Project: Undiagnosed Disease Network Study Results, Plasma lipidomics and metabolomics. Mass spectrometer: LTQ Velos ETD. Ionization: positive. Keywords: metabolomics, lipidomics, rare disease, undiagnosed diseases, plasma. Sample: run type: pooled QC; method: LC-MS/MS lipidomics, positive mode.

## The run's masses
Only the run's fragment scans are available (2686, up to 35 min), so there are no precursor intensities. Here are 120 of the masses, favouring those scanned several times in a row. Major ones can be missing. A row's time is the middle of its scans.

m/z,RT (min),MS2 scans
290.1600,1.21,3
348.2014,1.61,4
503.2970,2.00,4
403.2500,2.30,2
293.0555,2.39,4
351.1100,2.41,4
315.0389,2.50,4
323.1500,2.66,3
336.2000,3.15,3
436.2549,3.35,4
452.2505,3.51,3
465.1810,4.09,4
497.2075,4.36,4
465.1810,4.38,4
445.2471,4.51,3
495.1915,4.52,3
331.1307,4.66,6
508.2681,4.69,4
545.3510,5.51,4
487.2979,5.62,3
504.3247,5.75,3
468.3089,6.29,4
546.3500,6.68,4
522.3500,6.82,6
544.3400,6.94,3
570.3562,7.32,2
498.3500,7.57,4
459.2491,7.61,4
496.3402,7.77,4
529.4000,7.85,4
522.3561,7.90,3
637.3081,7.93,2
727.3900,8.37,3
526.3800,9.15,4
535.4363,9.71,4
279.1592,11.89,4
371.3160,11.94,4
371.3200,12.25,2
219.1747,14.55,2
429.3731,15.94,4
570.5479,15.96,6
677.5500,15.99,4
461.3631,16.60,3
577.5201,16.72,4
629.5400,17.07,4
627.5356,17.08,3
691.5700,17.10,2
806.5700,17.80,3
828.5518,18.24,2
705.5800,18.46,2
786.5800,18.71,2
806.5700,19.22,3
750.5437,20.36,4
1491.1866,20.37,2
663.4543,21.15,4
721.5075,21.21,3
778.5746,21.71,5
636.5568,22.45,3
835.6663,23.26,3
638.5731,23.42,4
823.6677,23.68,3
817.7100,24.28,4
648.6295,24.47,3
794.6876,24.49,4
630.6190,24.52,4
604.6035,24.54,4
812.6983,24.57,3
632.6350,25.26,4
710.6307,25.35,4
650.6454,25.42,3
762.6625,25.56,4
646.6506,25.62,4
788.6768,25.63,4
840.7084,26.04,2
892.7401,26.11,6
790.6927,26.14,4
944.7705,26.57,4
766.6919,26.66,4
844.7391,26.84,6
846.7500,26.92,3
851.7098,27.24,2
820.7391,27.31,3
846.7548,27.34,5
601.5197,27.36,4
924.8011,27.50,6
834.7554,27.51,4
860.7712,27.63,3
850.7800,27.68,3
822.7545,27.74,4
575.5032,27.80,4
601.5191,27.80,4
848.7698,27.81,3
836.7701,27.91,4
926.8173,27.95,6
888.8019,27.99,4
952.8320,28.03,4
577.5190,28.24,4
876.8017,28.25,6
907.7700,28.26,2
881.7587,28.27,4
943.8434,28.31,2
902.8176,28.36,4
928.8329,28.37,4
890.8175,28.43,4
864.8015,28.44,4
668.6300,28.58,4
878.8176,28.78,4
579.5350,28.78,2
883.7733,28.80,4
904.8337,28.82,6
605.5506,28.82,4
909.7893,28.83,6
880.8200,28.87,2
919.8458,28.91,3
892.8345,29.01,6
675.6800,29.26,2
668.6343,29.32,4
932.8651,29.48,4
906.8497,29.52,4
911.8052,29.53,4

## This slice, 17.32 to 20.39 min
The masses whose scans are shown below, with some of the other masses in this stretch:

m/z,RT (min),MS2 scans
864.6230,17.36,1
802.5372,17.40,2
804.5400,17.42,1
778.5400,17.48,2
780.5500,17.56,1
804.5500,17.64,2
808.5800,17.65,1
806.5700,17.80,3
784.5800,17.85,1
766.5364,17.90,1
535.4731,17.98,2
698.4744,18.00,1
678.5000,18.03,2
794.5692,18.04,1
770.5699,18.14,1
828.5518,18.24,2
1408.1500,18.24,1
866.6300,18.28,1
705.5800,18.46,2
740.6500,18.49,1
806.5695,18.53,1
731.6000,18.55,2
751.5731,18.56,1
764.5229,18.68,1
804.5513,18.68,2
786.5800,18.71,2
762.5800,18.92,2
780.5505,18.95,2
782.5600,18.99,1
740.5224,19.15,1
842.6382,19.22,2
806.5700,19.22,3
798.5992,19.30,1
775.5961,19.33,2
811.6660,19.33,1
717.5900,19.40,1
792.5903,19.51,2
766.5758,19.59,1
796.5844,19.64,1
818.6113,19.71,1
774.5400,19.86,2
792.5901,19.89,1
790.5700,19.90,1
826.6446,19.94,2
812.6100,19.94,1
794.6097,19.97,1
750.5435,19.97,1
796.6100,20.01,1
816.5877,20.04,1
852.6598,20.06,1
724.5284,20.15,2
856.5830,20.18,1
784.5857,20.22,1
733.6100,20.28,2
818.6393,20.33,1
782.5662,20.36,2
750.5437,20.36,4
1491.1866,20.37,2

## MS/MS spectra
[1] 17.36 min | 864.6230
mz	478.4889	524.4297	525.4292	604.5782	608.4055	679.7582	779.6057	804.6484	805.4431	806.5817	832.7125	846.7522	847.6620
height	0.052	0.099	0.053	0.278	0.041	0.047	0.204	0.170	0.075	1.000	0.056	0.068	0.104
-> Ion formula probably C46H90NO11S+. This scan alone may not settle the call. Estimated probability 0.70.

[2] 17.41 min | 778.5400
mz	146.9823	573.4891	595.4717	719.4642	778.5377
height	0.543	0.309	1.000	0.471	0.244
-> Ion formula probably C42H78NNaO8P+. Estimated probability 0.51.

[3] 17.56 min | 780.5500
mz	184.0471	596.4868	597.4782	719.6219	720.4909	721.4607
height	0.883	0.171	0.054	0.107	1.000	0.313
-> Ion formula probably C44H79NO8P+. This scan alone may not settle the call.

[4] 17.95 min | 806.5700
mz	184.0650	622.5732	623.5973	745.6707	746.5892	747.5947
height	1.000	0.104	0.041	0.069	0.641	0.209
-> Ion C46H81NO8P+, likely [M+H]+ of C46H80NO8P; structure open. Estimated probability 0.74. Class: Glycerophospholipids.

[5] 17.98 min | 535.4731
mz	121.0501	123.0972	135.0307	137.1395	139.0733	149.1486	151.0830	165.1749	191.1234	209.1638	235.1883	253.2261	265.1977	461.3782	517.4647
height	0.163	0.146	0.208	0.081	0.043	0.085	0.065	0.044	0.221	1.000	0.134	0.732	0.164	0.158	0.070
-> Ion formula probably C34H63O4+. This scan alone may not settle the call.

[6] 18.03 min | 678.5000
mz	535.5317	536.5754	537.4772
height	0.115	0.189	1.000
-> A weak lead: PE 31:1, C36H70NO8P, [M+H]+. The selected precursor is its M+2 isotope peak. Estimated probability 0.50.

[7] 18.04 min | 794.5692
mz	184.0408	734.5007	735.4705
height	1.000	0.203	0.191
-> Ion formula probably C45H81NO8P+. This scan alone may not settle the call.

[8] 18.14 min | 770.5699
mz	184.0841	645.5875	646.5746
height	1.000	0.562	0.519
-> Ion formula probably C43H81NO8P+.

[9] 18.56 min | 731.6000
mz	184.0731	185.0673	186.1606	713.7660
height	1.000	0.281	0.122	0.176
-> A weak lead: SM 36:2;O2, C41H81N2O6P, [M+H]+. The selected precursor is its M+2 isotope peak. Estimated probability 0.53.

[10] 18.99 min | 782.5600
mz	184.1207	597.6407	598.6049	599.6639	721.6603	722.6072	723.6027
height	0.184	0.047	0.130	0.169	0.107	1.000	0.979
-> Ion formula probably C44H79NO8P+. The selected precursor is its M+2 isotope peak.

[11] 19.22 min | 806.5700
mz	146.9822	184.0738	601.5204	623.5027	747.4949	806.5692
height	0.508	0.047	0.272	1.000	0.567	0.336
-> Mass differences fit C3H9N to 747.4949. Probably PC 36:3, C44H82NO8P, as [M+Na]+. Estimated probability 0.83.

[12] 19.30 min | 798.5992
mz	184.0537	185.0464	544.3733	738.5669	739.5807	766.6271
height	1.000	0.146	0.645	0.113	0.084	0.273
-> Ion formula probably C45H85NO8P+. This scan alone may not settle the call.

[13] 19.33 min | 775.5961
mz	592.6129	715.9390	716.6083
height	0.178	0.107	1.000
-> Ion formula probably C42H84N2O8P+.

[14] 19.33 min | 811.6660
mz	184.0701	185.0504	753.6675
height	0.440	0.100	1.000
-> A weak lead: SM 42:3;O2, C47H91N2O6P, [M+H]+. This scan alone may not settle the call. Estimated probability 0.60.

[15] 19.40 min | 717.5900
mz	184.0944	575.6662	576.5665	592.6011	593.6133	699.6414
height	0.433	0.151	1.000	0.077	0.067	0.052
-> Probably PE-Cer 38:1;O2, C40H81N2O6P, as [M+H]+. Estimated probability 0.81.

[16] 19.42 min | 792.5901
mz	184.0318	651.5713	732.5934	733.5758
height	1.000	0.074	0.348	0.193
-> Ion formula probably C46H83NO7P+. Estimated probability 0.61.

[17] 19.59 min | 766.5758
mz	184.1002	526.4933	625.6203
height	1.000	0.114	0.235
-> Ion formula probably C44H81NO7P+. This scan alone may not settle the call.

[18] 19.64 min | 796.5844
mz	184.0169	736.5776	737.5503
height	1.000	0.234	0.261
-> Ion formula probably C45H83NO8P+. This scan alone may not settle the call. Estimated probability 0.67.

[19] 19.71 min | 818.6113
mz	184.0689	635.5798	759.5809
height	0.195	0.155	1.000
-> Ion formula probably C48H85NO7P+. This scan alone may not settle the call. Some main peaks are unassigned, so the spectrum may be mixed.

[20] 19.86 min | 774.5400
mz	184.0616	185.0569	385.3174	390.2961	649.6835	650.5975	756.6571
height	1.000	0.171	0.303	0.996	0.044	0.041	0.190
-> Ion formula probably C45H77NO7P+. This scan alone may not settle the call.

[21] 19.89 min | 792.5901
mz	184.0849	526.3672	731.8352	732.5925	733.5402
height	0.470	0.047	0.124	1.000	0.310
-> Ion formula probably C46H83NO7P+.

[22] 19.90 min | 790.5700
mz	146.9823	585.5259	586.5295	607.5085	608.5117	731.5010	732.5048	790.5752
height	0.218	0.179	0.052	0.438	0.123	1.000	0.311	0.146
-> Ion C44H82NNaO7P+, likely [M+Na]+ of C44H82NO7P; structure open. Estimated probability 0.73. Class: Glycerophospholipids.

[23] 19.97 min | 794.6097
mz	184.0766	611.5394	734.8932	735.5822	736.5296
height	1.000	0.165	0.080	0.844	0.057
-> Ion formula probably C46H85NO7P+. This scan alone may not settle the call. Estimated probability 0.62.

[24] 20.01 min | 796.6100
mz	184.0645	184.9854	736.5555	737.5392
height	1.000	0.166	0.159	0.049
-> A weak lead: PC 38:3, C46H86NO8P, [M+H-H2O]+. The selected precursor is its M+2 isotope peak. Estimated probability 0.53.

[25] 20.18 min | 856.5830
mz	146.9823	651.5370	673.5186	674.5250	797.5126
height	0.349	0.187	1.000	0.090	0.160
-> Mass differences fit C3H9N to 797.5126. A weak lead: PC 40:6, C48H84NO8P, [M+Na]+. Estimated probability 0.61.

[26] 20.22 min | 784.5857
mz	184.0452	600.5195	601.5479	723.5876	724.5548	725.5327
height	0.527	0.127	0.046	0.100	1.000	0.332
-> Ion formula probably C44H83NO8P+. Some main peaks are unassigned, so the spectrum may be mixed.

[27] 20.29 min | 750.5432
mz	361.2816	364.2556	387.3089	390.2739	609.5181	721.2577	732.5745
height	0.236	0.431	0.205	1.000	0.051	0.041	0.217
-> The ion is C43H77NO7P+.

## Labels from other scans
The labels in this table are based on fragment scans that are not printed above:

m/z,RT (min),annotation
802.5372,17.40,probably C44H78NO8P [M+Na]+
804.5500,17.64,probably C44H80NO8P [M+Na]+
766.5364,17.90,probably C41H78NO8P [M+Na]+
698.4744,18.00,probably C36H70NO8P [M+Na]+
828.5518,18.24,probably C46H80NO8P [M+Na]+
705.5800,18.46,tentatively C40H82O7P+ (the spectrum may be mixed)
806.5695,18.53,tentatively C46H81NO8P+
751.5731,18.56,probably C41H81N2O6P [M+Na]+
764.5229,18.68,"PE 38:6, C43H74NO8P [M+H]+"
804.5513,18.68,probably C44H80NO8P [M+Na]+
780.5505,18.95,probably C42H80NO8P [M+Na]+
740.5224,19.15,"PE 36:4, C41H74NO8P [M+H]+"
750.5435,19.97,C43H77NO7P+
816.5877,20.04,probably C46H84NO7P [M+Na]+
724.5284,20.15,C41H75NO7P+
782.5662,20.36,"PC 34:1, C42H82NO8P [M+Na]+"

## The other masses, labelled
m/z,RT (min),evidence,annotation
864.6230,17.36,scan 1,tentatively C46H90NO11S+
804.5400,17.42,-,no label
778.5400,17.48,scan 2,tentatively C42H78NNaO8P+
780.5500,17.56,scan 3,tentatively C44H79NO8P+
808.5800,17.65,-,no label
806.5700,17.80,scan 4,probably C46H80NO8P [M+H]+
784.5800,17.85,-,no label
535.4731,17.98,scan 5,tentatively C34H63O4+
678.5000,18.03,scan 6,perhaps an isotope peak of C36H71NO8P+
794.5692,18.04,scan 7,tentatively C45H81NO8P+
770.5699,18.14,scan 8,tentatively C43H81NO8P+
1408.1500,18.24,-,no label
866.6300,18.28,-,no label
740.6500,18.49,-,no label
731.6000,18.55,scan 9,perhaps an isotope peak of C41H82N2O6P+
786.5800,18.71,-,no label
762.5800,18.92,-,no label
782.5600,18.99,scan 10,perhaps an isotope peak of C44H79NO8P+
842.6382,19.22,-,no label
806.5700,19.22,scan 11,"likely PC 36:3, C44H82NO8P [M+Na]+"
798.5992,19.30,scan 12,tentatively C45H85NO8P+
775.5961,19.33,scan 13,tentatively C42H84N2O8P+
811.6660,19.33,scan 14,"tentatively SM 42:3;O2, C47H91N2O6P [M+H]+"
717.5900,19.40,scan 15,"likely PE-Cer 38:1;O2, C40H81N2O6P [M+H]+"
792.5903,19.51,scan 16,tentatively C46H83NO7P+
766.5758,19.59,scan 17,tentatively C44H81NO7P+
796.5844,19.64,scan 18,tentatively C45H83NO8P+
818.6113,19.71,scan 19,tentatively C48H85NO7P+ (the spectrum may be mixed)
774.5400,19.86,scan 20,tentatively C45H77NO7P+
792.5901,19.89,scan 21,tentatively C46H83NO7P+
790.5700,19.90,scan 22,probably C44H82NO7P [M+Na]+
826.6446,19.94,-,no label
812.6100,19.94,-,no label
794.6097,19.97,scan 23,tentatively C46H85NO7P+
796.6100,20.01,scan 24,perhaps an isotope peak of C46H85NO7P+
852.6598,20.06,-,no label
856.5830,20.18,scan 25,"tentatively PC 40:6, C48H84NO8P [M+Na]+"
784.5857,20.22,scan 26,tentatively C44H83NO8P+ (the spectrum may be mixed)
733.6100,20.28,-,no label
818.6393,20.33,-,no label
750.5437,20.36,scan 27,probably C43H77NO7P+
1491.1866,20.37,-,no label